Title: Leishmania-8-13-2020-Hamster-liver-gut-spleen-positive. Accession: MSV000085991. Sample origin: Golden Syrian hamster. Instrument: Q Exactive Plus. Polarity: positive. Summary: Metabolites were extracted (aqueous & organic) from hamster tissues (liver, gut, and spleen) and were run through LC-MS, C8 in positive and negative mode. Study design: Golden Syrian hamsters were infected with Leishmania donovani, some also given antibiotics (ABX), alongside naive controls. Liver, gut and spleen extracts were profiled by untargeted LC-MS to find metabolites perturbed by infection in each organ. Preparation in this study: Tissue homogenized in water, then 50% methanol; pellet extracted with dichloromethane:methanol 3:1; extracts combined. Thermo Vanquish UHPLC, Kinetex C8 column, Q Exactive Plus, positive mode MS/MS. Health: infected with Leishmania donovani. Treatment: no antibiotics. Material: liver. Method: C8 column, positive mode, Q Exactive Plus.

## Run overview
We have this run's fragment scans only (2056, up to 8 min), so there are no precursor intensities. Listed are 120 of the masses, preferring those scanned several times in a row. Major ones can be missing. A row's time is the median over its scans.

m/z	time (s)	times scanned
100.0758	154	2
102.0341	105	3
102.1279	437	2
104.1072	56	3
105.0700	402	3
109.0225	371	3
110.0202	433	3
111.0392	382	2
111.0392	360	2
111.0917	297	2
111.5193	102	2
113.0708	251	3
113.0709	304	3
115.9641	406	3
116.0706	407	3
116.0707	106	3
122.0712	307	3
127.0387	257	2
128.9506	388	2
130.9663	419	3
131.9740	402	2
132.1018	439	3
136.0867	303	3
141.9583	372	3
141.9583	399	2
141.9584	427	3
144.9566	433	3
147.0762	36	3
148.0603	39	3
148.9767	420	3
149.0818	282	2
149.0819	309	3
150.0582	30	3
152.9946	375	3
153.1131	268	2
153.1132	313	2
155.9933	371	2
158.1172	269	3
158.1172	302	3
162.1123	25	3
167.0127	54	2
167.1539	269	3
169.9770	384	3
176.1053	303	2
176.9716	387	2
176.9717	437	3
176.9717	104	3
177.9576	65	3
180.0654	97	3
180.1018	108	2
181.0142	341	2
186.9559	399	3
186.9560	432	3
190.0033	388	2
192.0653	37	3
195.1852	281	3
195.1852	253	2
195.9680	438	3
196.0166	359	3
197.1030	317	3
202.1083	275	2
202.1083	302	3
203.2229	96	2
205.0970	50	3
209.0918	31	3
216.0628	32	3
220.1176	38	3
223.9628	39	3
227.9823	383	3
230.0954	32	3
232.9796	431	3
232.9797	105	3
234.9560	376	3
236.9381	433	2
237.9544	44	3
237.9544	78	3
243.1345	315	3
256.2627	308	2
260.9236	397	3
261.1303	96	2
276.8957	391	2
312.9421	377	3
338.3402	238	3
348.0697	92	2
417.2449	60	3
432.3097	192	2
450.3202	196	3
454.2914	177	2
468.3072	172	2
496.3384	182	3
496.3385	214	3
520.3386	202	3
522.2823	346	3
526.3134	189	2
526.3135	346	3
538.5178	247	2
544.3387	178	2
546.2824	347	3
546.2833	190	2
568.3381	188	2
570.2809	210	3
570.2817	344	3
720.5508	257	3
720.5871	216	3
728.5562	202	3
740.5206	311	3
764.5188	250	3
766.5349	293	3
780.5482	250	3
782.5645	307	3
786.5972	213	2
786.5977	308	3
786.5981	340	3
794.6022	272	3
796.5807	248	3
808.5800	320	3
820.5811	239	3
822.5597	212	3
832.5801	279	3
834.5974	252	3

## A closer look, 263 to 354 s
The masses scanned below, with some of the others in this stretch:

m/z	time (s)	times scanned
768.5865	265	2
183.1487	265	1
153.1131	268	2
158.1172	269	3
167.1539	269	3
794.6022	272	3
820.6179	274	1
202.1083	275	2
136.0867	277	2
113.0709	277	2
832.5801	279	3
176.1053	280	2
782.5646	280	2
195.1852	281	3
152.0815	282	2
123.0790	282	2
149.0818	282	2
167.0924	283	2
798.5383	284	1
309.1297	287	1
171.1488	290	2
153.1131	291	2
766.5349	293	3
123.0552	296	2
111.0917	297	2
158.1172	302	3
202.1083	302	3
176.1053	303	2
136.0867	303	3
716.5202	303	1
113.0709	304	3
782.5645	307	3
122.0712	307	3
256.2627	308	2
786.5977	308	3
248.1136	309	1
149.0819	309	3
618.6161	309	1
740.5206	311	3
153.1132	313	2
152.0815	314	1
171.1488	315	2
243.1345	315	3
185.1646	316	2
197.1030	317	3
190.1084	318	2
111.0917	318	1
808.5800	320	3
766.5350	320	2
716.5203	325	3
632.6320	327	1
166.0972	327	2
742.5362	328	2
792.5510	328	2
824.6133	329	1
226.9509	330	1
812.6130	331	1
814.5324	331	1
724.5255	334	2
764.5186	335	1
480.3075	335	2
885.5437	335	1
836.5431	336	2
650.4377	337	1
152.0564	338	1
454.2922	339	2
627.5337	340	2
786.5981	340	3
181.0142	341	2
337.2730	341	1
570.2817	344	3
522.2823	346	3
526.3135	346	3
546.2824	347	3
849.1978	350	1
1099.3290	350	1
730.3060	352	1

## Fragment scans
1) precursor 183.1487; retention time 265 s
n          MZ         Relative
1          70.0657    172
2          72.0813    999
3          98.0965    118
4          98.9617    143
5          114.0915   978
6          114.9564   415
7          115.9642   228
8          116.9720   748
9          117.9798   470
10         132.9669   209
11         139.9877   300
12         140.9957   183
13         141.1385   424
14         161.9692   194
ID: Neutral losses: C2H2O to 141.1385. Low-mass fragments fit 141.1385 C8H17N2+, 114.0915 C6H12NO+, 98.0965 C6H12N+, 72.0813 C4H10N+, 70.0657 C4H8N+. Possible markers: 70.0657 (proline immonium). No formula scored well. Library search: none.

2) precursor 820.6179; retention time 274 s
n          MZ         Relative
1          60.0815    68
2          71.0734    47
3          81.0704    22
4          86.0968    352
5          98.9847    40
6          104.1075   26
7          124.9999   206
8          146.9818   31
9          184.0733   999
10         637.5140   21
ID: Likely the lipid PC O-40:6 (C48H86NO7P, [M+H]+). Estimated probability 0.74.
Assigned peaks: 60.0815 = C3H10N+; 86.0968 = C5H12N+; 98.9847 = H4O4P+; 124.9999 = C2H6O4P+; 184.0733 = C5H15NO4P+

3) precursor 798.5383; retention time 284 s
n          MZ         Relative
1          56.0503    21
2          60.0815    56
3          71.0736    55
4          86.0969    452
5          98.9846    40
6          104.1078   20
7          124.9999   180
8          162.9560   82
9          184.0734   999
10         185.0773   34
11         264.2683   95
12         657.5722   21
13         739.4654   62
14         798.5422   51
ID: Tentative composition C42H82KNO8P+. Another ion of the same compound would help confirm this. Estimated probability 0.72.
Assigned peaks: 60.0815 = C3H10N+; 86.0969 = C5H12N+; 162.9560 = C2H5KO4P+; 264.2683 = C18H34N+; 798.5422 = C42H82KNO8P+ (precursor)

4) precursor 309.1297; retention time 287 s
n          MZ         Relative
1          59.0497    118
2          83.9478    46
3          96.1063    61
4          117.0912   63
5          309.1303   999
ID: Tentatively C=C(C)C(=O)OCCOCCOCCOC(=O)C(=C)C (C14H22O6, [M+Na]+). Another ion of the same compound would help confirm this. Estimated probability 0.55.
Assigned peaks: 59.0497 = C3H7O+; 117.0912 = C6H13O2+; 309.1303 = C14H22NaO6+ (precursor)

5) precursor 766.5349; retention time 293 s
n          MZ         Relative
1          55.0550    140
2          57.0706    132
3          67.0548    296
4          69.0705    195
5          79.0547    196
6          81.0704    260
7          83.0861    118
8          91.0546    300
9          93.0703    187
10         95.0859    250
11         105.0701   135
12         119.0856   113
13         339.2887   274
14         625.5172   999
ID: PE 38:5, C43H76NO8P, [M+H]+; phosphatidylethanolamine by its class-specific fragments.
Assigned peaks: 55.0550 = C4H7+; 57.0706 = C4H9+; 67.0548 = C5H7+; 69.0705 = C5H9+; 79.0547 = C6H7+; 81.0704 = C6H9+; 83.0861 = C6H11+; 91.0546 = C7H7+; 93.0703 = C7H9+; 95.0859 = C7H11+; 105.0701 = C8H9+; 119.0856 = C9H11+; 339.2887 = C21H39O3+

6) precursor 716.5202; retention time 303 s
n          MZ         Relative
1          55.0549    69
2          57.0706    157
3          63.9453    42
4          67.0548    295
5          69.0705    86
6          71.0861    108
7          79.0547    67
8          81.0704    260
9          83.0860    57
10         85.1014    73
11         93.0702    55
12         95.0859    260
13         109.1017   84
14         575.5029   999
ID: Lipid: PE 34:2 (C39H74NO8P, [M+H]+). Only the total of carbons and double bonds is known.
Assigned peaks: 55.0549 = C4H7+; 57.0706 = C4H9+; 67.0548 = C5H7+; 69.0705 = C5H9+; 71.0861 = C5H11+; 79.0547 = C6H7+; 81.0704 = C6H9+; 83.0860 = C6H11+; 85.1014 = C6H13+; 93.0702 = C7H9+; 95.0859 = C7H11+; 109.1017 = C8H13+; 575.5029 = C37H67O4+

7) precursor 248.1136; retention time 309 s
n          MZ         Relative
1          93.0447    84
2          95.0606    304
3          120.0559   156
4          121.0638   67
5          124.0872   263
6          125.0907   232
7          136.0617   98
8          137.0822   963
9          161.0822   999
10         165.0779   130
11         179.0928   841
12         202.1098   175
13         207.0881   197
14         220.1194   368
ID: Tentative composition C11H14N5O2+. Estimated probability 0.61.
Assigned peaks: 93.0447 = C5H5N2+; 95.0606 = C5H7N2+; 120.0559 = C6H6N3+; 124.0872 = C6H10N3+; 136.0617 = C5H6N5+; 137.0822 = C6H9N4+; 161.0822 = C8H9N4+ loss of C3H5NO2; 165.0779 = C7H9N4O+ loss of C4H5NO; 179.0928 = C8H11N4O+ loss of C3H3NO; 202.1098 = C10H12N5+ loss of CH2O2; 207.0881 = C9H11N4O2+ loss of C2H3N; 220.1194 = C10H14N5O+ loss of CO

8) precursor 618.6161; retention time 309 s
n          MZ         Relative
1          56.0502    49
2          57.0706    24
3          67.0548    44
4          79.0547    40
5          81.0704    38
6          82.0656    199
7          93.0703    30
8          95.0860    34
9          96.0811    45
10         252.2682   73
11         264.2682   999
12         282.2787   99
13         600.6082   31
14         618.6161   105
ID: The fragments point to ceramide: Cer 18:1;O2/23:0, C41H81NO3, [M+H-H2O]+.
Assigned peaks: 56.0502 = C3H6N+; 67.0548 = C5H7+; 79.0547 = C6H7+; 82.0656 = C5H8N+; 96.0811 = C6H10N+; 252.2682 = C17H34N+; 264.2682 = C18H34N+; 282.2787 = C18H36NO+; 618.6161 = C41H80NO2+ (precursor)

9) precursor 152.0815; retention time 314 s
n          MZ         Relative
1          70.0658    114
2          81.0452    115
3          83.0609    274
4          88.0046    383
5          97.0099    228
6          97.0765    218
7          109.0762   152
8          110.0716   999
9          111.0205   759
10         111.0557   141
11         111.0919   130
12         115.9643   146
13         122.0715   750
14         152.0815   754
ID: Composition C7H10N3O+; not identified further. Estimated probability 0.99.
Assigned peaks: 70.0658 = C4H8N+ loss of C3H2N2O; 81.0452 = C4H5N2+ loss of C3H5NO; 83.0609 = C4H7N2+ loss of C3H3NO; 97.0765 = C5H9N2+ loss of C2HNO; 109.0762 = C6H9N2+ loss of HNCO; 110.0716 = C5H8N3+ loss of C2H2O; 111.0557 = C5H7N2O+ loss of C2H3N; 122.0715 = C6H8N3+ loss of CH2O; 152.0815 = C7H10N3O+ (precursor)

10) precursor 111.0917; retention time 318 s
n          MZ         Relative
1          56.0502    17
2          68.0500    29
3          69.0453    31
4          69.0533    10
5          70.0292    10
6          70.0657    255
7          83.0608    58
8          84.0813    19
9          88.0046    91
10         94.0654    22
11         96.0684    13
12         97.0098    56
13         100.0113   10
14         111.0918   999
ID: Composition C6H11N2+; not identified further. Estimated probability 1.00.
Assigned peaks: 56.0502 = C3H6N+ loss of C3H5N; 68.0500 = C4H6N+ loss of C2H5N; 69.0453 = C3H5N2+ loss of C3H6; 70.0657 = C4H8N+ loss of C2H3N; 83.0608 = C4H7N2+ loss of C2H4; 84.0813 = C5H10N+ loss of HCN; 94.0654 = C6H8N+ loss of NH3; 111.0918 = C6H11N2+ (precursor)

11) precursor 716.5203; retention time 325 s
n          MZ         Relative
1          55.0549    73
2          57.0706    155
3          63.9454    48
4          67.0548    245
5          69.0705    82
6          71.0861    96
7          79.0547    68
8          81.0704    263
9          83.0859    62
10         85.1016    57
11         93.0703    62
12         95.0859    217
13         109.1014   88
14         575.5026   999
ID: Level 3: PE 34:2 | C39H74NO8P | [M+H]+.
Assigned peaks: 55.0549 = C4H7+; 57.0706 = C4H9+; 67.0548 = C5H7+; 69.0705 = C5H9+; 71.0861 = C5H11+; 79.0547 = C6H7+; 81.0704 = C6H9+; 83.0859 = C6H11+; 85.1016 = C6H13+; 93.0703 = C7H9+; 95.0859 = C7H11+; 109.1014 = C8H13+; 575.5026 = C37H67O4+

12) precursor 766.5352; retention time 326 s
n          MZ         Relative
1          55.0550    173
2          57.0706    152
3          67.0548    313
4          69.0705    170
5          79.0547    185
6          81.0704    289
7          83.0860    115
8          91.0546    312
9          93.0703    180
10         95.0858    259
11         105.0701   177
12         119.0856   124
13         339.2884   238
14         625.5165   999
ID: [M+H]+ of PE 38:5, C43H76NO8P (rule-based lipid annotation).
Assigned peaks: 55.0550 = C4H7+; 57.0706 = C4H9+; 67.0548 = C5H7+; 69.0705 = C5H9+; 79.0547 = C6H7+; 81.0704 = C6H9+; 83.0860 = C6H11+; 91.0546 = C7H7+; 93.0703 = C7H9+; 95.0858 = C7H11+; 105.0701 = C8H9+; 119.0856 = C9H11+

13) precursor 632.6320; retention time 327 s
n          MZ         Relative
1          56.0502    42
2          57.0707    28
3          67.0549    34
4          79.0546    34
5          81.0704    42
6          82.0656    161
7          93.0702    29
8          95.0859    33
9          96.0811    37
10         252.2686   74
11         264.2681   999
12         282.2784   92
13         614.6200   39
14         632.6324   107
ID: ceramide; Cer 18:1;O2/24:0; C42H83NO3; [M+H-H2O]+.
Assigned peaks: 56.0502 = C3H6N+; 81.0704 = C6H9+; 82.0656 = C5H8N+; 252.2686 = C17H34N+; 264.2681 = C18H34N+; 632.6324 = C42H82NO2+ (precursor)

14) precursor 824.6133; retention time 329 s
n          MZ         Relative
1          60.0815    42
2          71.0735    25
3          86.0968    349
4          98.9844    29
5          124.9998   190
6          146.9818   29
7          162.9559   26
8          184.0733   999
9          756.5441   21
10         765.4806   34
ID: Ion C47H87NO8P+, likely [M+H]+ of C47H86NO8P; structure open. Estimated probability 0.99. Class: Glycerophospholipids.
Assigned peaks: 60.0815 = C3H10N+; 86.0968 = C5H12N+; 124.9998 = C2H6O4P+; 184.0733 = C5H15NO4P+

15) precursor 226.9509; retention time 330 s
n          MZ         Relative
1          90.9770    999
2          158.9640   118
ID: Reads as salt cluster ion. Estimated probability 0.97.

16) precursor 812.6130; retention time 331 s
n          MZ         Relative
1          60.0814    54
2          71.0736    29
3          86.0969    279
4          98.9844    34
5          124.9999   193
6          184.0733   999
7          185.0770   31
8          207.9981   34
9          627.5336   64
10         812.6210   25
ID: PC 38:3, C46H86NO8P, [M+H]+; phosphatidylcholine by its class-specific fragments.
Assigned peaks: 60.0814 = C3H10N+; 86.0969 = C5H12N+; 124.9999 = C2H6O4P+; 184.0733 = C5H15NO4P+; 627.5336 = C41H71O4+; 812.6210 = C46H87NO8P+ (precursor)

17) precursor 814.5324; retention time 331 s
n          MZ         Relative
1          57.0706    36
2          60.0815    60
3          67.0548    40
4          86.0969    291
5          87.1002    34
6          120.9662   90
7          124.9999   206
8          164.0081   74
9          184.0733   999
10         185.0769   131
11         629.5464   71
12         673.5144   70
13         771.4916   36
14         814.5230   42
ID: Composition C45H78NNaO8P+; not identified further. Estimated probability 0.96. Class: Glycerophospholipids. Another ion of the same compound would help confirm this.
Assigned peaks: 60.0815 = C3H10N+; 86.0969 = C5H12N+; 164.0081 = C2H8NNaO4P+

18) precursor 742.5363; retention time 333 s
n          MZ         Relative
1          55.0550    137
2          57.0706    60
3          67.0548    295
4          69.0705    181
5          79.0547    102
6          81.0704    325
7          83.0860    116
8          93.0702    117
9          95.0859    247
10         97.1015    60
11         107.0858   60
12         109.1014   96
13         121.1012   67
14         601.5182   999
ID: Level 3: PE 36:3 | C41H76NO8P | [M+H]+.
Assigned peaks: 55.0550 = C4H7+; 57.0706 = C4H9+; 67.0548 = C5H7+; 69.0705 = C5H9+; 79.0547 = C6H7+; 81.0704 = C6H9+; 83.0860 = C6H11+; 93.0702 = C7H9+; 95.0859 = C7H11+; 97.1015 = C7H13+; 107.0858 = C8H11+; 109.1014 = C8H13+; 121.1012 = C9H13+; 601.5182 = C39H69O4+

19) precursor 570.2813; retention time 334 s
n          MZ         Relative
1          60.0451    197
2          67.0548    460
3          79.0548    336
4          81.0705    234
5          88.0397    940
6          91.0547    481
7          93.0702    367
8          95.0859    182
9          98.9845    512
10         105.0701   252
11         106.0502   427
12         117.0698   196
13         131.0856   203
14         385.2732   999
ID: Level 3: C28H44NO9P | [M+H]+ | LPS 22:6 or isomer.
Assigned peaks: 91.0547 = C7H7+; 93.0702 = C7H9+; 95.0859 = C7H11+; 98.9845 = H4O4P+; 105.0701 = C8H9+; 106.0502 = C3H8NO3+; 117.0698 = C9H9+; 131.0856 = C10H11+

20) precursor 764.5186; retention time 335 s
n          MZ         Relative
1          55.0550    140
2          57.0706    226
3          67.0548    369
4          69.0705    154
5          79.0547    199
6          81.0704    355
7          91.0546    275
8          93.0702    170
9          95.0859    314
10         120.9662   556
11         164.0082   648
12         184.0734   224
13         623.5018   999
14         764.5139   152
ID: Composition C41H76NNaO8P+; not identified further. Another ion of the same compound would help confirm this. Estimated probability 0.95.
Assigned peaks: 55.0550 = C4H7+; 57.0706 = C4H9+; 67.0548 = C5H7+; 69.0705 = C5H9+; 79.0547 = C6H7+; 81.0704 = C6H9+; 91.0546 = C7H7+; 93.0702 = C7H9+; 95.0859 = C7H11+; 164.0082 = C2H8NNaO4P+; 623.5018 = C39H68NaO4+; 764.5139 = C41H76NNaO8P+ (precursor)

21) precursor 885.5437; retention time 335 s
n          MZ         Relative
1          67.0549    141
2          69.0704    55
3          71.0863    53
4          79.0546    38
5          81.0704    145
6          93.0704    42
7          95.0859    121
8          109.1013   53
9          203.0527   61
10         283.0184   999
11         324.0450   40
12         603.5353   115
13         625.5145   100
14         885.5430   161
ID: Ion C45H83NaO13P+, likely [M+Na]+ of C45H83O13P; structure open. Estimated probability 0.98.
Assigned peaks: 67.0549 = C5H7+; 69.0704 = C5H9+; 71.0863 = C5H11+; 81.0704 = C6H9+; 93.0704 = C7H9+; 95.0859 = C7H11+; 109.1013 = C8H13+; 203.0527 = C6H12NaO6+; 283.0184 = C6H13NaO9P+; 885.5430 = C45H83NaO13P+ (precursor)

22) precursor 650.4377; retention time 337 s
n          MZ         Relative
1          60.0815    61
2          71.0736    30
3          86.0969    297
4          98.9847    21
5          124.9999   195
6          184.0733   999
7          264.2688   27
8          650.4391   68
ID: Likely the lipid PC 25:1;O (C33H65NO9P, [M]+). Estimated probability 0.70.
Assigned peaks: 60.0815 = C3H10N+; 86.0969 = C5H12N+; 124.9999 = C2H6O4P+; 184.0733 = C5H15NO4P+; 650.4391 = C33H65NO9P+ (precursor)

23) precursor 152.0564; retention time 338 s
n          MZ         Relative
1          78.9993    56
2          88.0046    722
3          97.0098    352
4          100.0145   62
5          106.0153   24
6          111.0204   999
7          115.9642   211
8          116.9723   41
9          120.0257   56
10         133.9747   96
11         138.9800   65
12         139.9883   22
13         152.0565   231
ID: Tentative composition C5H6N5O+. This spectrum alone may not be enough to confirm it. Much of the strong signal is not assigned to this ion.

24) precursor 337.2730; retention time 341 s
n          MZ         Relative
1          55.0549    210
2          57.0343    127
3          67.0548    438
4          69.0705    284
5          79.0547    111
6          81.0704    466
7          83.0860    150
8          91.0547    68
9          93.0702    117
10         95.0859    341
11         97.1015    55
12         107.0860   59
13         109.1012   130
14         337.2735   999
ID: [M+H-H2O]+ of MG 18:2, C21H38O4. Estimated probability 0.91.
Assigned peaks: 55.0549 = C4H7+; 57.0343 = C3H5O+; 67.0548 = C5H7+; 69.0705 = C5H9+; 79.0547 = C6H7+; 81.0704 = C6H9+; 83.0860 = C6H11+; 91.0547 = C7H7+; 93.0702 = C7H9+; 95.0859 = C7H11+; 97.1015 = C7H13+; 107.0860 = C8H11+; 109.1012 = C8H13+; 337.2735 = C21H37O3+ (precursor)

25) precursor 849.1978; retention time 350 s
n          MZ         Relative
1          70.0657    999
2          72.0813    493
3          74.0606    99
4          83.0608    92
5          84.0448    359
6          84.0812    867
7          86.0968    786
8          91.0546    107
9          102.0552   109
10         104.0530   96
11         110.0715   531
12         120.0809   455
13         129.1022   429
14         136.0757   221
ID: Low-mass fragments fit 120.0809 C8H10N+, 110.0715 C5H8N3+, 102.0552 C4H8NO2+, 91.0546 C7H7+, 86.0968 C5H12N+, 84.0812 C5H10N+, 84.0448 C4H6NO+, 83.0608 C4H7N2+, 74.0606 C3H8NO+, 72.0813 C4H10N+, 70.0657 C4H8N+. Possible markers: 120.0809 (phenylalanine immonium), 110.0715 (histidine immonium), 84.0812 (lysine or pipecolate immonium). No formula scored well. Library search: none.

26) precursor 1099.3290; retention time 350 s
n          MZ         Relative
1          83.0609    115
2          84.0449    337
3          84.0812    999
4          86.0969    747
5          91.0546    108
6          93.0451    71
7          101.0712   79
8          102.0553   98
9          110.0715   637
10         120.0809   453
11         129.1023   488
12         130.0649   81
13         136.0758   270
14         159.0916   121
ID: Low-mass fragments fit 159.0916 C10H11N2+, 130.0649 C9H8N+, 120.0809 C8H10N+, 110.0715 C5H8N3+, 102.0553 C4H8NO2+, 101.0712 C4H9N2O+, 93.0451 C5H5N2+, 91.0546 C7H7+, 86.0969 C5H12N+, 84.0812 C5H10N+, 84.0449 C4H6NO+, 83.0609 C4H7N2+. Possible markers: 120.0809 (phenylalanine immonium), 110.0715 (histidine immonium), 84.0812 (lysine or pipecolate immonium). No formula scored well. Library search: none.

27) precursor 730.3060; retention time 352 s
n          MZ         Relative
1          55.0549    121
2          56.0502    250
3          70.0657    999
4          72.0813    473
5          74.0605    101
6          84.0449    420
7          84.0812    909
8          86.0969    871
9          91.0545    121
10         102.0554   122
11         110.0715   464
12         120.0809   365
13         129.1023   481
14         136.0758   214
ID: Tentative composition C37H48NO14+. This spectrum alone may not be enough to confirm it. Estimated probability 0.56.
Assigned peaks: 55.0549 = C4H7+; 91.0545 = C7H7+

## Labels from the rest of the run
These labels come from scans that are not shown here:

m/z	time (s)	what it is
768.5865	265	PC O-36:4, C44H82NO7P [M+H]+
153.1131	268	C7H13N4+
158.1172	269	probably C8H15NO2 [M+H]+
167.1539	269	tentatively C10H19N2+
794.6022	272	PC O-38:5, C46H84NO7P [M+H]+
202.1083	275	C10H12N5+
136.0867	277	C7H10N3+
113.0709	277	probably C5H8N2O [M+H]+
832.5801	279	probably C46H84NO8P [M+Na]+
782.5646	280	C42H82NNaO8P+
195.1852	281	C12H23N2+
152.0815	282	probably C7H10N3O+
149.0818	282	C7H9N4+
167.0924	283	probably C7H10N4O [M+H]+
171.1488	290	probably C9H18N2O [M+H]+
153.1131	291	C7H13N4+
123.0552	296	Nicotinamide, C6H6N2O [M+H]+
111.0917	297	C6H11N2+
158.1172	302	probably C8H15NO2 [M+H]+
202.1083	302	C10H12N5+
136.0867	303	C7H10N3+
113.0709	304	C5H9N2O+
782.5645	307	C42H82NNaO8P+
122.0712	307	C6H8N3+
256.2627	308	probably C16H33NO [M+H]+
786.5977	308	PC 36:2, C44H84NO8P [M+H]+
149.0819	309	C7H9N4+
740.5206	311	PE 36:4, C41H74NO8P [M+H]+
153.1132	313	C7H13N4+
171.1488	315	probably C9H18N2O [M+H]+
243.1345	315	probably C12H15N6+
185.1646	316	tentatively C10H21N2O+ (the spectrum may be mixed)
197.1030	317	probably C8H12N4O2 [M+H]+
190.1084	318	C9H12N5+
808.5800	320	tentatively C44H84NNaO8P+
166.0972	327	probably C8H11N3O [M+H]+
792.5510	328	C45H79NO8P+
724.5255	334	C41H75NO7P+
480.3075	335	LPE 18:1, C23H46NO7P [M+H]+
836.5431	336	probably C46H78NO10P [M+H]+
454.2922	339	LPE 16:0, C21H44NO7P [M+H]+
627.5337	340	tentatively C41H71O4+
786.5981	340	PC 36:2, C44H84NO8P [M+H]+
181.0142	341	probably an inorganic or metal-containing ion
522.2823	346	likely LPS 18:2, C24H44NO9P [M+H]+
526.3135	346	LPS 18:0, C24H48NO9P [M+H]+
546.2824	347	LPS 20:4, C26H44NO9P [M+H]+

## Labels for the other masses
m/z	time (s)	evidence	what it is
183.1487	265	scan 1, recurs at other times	unassigned (perhaps background, or a peak's tail)
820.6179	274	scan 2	likely PC O-40:6, C48H86NO7P [M+H]+
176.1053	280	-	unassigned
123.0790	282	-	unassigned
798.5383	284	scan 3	tentatively C42H82KNO8P+
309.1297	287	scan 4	tentatively C=C(C)C(=O)OCCOCCOCCOC(=O)C(=C)C, C14H22O6 [M+Na]+, usually a lab contaminant
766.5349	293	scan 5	PE 38:5, C43H76NO8P [M+H]+
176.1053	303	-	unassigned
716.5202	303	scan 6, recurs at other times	PE 34:2, C39H74NO8P [M+H]+ (perhaps background, or a peak's tail)
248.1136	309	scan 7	tentatively C11H14N5O2+
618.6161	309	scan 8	Cer 18:1;O2/23:0, C41H81NO3 [M+H-H2O]+
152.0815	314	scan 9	C7H10N3O+
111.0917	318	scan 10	C6H11N2+
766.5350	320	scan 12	PE 38:5, C43H76NO8P [M+H]+
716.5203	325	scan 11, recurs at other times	PE 34:2, C39H74NO8P [M+H]+ (perhaps background, or a peak's tail)
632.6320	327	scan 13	Cer 18:1;O2/24:0, C42H83NO3 [M+H-H2O]+
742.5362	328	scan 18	PE 36:3, C41H76NO8P [M+H]+
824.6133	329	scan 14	probably C47H86NO8P [M+H]+
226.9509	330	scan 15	probably a salt cluster ion
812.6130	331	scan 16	PC 38:3, C46H86NO8P [M+H]+
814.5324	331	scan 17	probably C45H78NNaO8P+
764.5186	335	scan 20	probably C41H76NNaO8P+
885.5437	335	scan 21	probably C45H83O13P [M+Na]+
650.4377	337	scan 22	likely PC 25:1;O, C33H65NO9P [M]+
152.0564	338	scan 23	tentatively C5H6N5O+ (the spectrum may be mixed)
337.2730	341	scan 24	MG 18:2, C21H38O4 [M+H-H2O]+
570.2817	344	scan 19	tentatively LPS 22:6 or an isomer, C28H44NO9P [M+H]+
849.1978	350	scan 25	unassigned
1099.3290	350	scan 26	unassigned
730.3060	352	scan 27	tentatively C37H48NO14+